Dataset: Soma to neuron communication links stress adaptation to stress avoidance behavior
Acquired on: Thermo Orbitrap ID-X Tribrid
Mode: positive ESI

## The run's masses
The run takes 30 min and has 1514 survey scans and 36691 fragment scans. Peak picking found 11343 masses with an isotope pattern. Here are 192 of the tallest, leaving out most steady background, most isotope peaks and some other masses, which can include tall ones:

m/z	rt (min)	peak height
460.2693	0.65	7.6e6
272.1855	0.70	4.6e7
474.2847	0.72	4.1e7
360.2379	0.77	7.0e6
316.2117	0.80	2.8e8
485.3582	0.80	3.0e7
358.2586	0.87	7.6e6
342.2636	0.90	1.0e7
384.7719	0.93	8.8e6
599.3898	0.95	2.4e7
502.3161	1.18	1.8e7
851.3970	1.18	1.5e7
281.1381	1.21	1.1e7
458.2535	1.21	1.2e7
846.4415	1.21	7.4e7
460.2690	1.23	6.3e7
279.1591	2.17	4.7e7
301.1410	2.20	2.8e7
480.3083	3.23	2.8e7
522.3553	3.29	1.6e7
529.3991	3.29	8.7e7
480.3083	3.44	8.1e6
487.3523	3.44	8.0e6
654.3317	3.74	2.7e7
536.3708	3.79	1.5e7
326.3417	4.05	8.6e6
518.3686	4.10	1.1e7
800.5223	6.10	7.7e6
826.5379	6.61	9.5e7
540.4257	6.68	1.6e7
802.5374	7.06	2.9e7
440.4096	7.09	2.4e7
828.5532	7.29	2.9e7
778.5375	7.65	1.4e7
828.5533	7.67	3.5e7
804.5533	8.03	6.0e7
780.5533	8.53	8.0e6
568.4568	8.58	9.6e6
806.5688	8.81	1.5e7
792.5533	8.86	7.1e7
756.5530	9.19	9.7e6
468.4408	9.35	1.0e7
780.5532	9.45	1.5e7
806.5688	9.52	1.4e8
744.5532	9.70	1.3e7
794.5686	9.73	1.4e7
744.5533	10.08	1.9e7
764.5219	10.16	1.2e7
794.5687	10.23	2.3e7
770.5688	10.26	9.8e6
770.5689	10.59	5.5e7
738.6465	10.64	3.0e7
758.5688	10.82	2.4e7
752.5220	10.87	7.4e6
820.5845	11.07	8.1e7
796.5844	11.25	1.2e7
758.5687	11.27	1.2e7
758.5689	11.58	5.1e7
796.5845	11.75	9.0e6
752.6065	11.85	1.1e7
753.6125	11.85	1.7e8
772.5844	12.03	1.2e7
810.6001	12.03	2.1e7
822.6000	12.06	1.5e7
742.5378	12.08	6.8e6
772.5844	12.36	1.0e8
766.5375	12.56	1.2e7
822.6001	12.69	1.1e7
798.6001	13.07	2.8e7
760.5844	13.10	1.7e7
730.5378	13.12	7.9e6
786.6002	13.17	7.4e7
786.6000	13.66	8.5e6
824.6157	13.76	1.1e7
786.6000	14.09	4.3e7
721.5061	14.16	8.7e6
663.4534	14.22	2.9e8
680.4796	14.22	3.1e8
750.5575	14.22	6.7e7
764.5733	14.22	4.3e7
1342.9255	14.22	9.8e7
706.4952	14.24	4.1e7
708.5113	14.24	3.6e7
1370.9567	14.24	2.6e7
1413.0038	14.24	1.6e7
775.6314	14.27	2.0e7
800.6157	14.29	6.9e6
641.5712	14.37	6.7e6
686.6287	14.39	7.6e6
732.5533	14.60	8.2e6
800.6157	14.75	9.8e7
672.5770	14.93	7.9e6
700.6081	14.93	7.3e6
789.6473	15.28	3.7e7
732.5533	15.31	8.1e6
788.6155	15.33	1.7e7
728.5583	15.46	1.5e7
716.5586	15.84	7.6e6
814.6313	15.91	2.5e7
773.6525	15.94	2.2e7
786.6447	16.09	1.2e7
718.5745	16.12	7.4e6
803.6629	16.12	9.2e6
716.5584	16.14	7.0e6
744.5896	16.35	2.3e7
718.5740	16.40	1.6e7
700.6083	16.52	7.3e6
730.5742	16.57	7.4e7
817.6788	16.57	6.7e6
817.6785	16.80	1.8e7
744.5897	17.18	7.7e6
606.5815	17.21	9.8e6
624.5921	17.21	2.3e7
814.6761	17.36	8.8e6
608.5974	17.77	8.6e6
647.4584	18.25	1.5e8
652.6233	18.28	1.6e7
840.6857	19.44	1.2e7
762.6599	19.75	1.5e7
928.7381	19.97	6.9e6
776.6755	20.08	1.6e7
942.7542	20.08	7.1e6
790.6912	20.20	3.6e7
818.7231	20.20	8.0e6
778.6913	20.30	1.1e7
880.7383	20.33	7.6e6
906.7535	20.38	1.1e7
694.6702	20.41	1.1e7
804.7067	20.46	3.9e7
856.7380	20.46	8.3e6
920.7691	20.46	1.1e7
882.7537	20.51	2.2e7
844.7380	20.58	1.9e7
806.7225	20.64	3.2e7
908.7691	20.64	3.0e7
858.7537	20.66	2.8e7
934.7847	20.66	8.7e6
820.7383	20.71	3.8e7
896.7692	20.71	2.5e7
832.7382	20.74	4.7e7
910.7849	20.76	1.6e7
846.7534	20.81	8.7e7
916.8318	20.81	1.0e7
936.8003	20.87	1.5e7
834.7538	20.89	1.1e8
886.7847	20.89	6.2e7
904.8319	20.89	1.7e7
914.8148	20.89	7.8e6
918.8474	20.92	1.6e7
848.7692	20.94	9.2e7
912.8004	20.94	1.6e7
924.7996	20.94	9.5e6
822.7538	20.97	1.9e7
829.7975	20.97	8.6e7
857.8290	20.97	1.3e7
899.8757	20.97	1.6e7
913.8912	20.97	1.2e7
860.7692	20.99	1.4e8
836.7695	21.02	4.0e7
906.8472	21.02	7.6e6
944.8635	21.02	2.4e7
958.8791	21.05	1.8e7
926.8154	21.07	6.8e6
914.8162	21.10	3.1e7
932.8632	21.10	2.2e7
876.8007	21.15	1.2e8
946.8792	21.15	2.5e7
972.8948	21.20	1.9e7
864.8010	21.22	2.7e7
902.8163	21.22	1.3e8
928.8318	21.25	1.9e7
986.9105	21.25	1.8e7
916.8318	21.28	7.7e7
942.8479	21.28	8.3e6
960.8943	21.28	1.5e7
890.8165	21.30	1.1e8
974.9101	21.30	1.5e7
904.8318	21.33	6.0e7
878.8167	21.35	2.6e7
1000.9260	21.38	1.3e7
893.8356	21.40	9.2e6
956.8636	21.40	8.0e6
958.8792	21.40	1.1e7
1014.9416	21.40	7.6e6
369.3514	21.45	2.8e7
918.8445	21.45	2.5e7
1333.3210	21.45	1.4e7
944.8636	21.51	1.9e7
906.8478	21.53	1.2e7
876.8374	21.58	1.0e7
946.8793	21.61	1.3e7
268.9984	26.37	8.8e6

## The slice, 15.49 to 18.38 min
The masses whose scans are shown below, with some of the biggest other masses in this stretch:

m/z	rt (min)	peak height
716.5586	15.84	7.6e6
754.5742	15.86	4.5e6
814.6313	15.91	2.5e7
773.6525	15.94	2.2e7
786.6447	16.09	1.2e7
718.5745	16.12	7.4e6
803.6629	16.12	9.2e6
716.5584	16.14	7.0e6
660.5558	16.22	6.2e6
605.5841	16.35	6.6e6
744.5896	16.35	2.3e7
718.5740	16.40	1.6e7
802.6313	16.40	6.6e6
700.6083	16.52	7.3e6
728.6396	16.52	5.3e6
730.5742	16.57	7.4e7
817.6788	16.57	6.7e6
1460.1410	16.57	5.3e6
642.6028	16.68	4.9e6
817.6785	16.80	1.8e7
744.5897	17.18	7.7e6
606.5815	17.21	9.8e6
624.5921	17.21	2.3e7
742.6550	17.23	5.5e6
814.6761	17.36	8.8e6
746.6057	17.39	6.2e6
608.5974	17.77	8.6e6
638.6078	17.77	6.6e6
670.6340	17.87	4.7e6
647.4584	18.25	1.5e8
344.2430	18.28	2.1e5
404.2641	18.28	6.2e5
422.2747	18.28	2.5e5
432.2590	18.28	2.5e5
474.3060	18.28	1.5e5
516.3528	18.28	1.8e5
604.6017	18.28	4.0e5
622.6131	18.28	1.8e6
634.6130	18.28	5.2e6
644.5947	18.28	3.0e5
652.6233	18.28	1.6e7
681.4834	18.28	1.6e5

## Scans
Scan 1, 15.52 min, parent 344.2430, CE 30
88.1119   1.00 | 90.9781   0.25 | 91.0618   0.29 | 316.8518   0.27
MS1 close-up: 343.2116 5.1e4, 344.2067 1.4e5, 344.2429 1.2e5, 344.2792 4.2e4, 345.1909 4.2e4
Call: Best ion formula, uncertain: C18H34NO5+. This scan alone may not settle the call. Confidence 0.90. The spectrum may be mixed.
Assigned peaks: 88.1119 C5H14N+

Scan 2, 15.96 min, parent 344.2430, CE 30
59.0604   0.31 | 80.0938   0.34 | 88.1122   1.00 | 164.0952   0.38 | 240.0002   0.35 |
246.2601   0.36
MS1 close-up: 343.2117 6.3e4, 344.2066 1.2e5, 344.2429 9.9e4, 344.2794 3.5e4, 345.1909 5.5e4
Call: Best ion formula, uncertain: C18H34NO5+. This scan alone may not settle the call. Much of the strong signal is not assigned to this ion. The spectrum may be mixed.

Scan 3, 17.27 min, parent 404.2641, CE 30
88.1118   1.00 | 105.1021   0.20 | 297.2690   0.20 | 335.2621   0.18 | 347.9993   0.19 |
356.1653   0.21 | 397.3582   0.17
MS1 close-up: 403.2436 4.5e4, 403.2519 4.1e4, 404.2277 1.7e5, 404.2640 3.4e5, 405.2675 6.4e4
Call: Best ion formula, uncertain: C20H38NO7+. This scan alone may not settle the call.

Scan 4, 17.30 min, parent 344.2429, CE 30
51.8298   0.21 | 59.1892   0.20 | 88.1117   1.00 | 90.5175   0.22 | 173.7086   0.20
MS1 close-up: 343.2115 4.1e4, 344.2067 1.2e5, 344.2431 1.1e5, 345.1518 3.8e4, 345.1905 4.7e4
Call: Best ion formula, uncertain: C18H34NO5+. This scan alone may not settle the call. Confidence 0.76. The spectrum may be mixed.
Assigned peaks: 88.1117 C5H14N+

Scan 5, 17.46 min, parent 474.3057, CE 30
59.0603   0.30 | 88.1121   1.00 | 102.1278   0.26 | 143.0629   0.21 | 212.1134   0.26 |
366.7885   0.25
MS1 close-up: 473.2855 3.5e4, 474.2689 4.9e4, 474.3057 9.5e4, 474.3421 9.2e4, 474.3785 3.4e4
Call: Small ions: 102.1278 C6H16N+, 88.1121 C5H14N+, 59.0603 C2H7N2+. The spectrum may be mixed.

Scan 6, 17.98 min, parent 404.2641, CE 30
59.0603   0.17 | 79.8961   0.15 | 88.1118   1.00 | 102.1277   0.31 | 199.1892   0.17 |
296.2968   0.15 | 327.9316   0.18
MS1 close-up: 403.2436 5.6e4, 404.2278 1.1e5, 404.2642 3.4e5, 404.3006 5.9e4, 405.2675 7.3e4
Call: Best ion formula, uncertain: C20H38NO7+. This scan alone may not settle the call. Confidence 0.83.
Assigned peaks: 102.1277 C6H16N+; 88.1118 C5H14N+

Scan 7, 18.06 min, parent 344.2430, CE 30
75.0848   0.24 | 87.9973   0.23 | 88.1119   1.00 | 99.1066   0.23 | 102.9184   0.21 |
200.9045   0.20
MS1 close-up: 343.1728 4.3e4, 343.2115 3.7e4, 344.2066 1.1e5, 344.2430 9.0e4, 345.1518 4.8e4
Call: Composition C18H34NO5+; not identified further. This scan alone may not settle the call. Much of the strong signal is not assigned to this ion. The spectrum may be mixed.

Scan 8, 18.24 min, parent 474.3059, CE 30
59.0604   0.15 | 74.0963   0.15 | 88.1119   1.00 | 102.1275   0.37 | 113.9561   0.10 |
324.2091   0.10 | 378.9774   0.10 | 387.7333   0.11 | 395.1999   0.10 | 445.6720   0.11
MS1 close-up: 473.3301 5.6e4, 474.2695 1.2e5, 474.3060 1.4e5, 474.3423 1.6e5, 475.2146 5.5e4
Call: Small ions: 102.1275 C6H16N+, 88.1119 C5H14N+, 74.0963 C4H12N+, 59.0604 C2H7N2+. The spectrum may be mixed.

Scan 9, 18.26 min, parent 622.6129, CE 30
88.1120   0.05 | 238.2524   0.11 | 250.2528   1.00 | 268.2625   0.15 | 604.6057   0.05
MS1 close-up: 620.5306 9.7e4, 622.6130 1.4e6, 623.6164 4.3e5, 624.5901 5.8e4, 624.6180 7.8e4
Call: Composition C40H80NO3+; not identified further. Confidence 1.00. Class: Sphingolipids.
Assigned peaks: 268.2625 C17H34NO+; 250.2528 C17H32N+; 238.2524 C16H32N+; 88.1120 C5H14N+

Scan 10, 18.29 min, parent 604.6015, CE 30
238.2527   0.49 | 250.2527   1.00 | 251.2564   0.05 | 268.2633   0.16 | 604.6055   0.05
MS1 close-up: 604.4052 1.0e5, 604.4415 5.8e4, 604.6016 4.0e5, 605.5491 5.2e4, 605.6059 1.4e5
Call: Composition C40H78NO2+; not identified further. Confidence 1.00.
Assigned peaks: 604.6055 C40H78NO2+ precursor; 268.2633 C17H34NO+; 250.2527 C17H32N+; 238.2527 C16H32N+

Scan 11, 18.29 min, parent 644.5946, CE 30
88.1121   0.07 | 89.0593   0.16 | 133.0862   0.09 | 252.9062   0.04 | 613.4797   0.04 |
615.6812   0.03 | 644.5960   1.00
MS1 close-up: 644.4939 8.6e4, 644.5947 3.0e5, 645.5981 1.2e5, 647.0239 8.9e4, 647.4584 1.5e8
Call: A weak lead: Cer 40:1;O2, C40H79NO3, [M+Na]+. Confidence 0.68.
Assigned peaks: 644.5960 C40H79NNaO3+ precursor; 88.1121 C5H14N+

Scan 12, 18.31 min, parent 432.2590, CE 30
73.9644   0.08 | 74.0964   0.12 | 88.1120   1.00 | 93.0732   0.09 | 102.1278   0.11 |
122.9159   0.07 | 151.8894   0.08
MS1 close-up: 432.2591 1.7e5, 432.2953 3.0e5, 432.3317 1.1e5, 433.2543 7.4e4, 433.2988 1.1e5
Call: Small ions: 102.1278 C6H16N+, 88.1120 C5H14N+, 74.0964 C4H12N+. The spectrum may be mixed.

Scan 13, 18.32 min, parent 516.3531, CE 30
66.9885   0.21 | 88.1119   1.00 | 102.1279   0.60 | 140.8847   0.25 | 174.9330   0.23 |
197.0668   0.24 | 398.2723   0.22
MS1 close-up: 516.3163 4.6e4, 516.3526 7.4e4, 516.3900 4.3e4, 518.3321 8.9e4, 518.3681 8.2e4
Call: Small ions: 102.1279 C6H16N+, 88.1119 C5H14N+. The spectrum may be mixed.

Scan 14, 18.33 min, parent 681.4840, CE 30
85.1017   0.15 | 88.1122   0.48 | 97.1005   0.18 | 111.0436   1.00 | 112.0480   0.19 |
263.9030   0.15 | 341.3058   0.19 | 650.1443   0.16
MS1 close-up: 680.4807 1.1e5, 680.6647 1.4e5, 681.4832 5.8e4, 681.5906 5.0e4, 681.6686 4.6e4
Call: Best ion formula, uncertain: C42H67NO4P+. The selected precursor is its M+1 isotope peak. The spectrum may be mixed.

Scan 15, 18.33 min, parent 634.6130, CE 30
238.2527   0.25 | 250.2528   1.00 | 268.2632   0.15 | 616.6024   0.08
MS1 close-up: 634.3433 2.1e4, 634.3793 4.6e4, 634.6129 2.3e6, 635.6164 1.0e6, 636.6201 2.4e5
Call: Composition C41H80NO3+; not identified further. Confidence 1.00.
Assigned peaks: 616.6024 C41H78NO2+; 268.2632 C17H34NO+; 250.2528 C17H32N+; 238.2527 C16H32N+

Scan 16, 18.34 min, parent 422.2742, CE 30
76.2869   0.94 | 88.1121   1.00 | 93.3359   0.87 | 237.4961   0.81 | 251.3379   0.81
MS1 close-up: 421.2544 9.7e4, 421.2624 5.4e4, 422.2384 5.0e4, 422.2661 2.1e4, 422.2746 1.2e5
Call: Best ion formula, uncertain: C20H40NO8+. Another ion of the same compound would help confirm this. Much of the strong signal is not assigned to this ion.

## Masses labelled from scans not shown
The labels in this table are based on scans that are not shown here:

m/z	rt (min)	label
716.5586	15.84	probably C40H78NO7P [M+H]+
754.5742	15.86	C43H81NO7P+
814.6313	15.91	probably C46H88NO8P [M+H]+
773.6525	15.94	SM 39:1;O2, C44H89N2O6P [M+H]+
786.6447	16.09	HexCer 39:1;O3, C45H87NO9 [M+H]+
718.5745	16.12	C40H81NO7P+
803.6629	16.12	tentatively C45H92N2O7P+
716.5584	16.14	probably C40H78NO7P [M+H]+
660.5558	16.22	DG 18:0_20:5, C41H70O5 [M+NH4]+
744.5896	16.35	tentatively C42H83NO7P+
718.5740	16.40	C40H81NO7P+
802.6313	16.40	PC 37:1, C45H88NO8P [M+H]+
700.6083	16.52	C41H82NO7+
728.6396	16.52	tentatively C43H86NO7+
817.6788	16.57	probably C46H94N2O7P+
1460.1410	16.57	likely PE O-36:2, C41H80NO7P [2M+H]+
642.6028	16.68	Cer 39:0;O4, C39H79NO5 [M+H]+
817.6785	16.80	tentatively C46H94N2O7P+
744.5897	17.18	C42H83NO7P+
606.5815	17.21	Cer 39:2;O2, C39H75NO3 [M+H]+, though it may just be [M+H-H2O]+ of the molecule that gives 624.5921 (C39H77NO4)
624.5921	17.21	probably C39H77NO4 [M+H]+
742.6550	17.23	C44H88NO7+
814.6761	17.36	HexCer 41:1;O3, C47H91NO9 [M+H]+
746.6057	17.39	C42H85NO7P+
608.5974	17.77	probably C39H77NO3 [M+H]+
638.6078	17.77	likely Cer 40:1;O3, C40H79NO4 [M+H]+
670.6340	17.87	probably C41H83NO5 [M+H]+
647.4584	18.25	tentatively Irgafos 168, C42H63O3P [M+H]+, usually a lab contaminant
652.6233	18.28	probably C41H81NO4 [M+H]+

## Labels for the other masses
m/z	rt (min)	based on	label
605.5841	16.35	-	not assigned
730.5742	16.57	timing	probably [M+H]+ of the molecule that gives 1460.1410 (likely PE O-36:2)
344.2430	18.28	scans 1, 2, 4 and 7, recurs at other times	tentatively C18H34NO5+ (the spectrum may be mixed) (perhaps background, or a peak's tail)
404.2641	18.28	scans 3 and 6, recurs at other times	tentatively C20H38NO7+ (perhaps background, or a peak's tail)
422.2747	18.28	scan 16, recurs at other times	tentatively C20H40NO8+ (the spectrum may be mixed) (perhaps background, or a peak's tail)
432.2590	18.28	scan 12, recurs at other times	not assigned (perhaps background, or a peak's tail)
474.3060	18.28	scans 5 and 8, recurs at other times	not assigned (perhaps background, or a peak's tail)
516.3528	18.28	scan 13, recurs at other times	not assigned (perhaps background, or a peak's tail)
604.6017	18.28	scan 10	C40H78NO2+
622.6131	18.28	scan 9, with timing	probably [M+H]+ of the molecule that gives 644.5947 (tentatively Cer 40:1;O2)
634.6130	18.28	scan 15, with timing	probably [M+H-H2O]+ of the molecule that gives 652.6233 (C41H81NO4)
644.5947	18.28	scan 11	tentatively Cer 40:1;O2, C40H79NO3 [M+Na]+
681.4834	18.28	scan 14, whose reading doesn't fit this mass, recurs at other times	not assigned (perhaps background, or a peak's tail)

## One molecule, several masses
- At 16.57 min, 2 masses probably come from one molecule, likely PE O-36:2 (C41H80NO7P): 1460.1410 [2M+H]+ and 730.5742 [M+H]+.
- At 18.28 min, 2 masses probably come from one molecule, tentatively Cer 40:1;O2 (C40H79NO3): 644.5947 [M+Na]+ and 622.6131 [M+H]+.
- At 18.28 min, 2 masses probably come from one molecule, C41H81NO4: 652.6233 [M+H]+ and 634.6130 [M+H-H2O]+.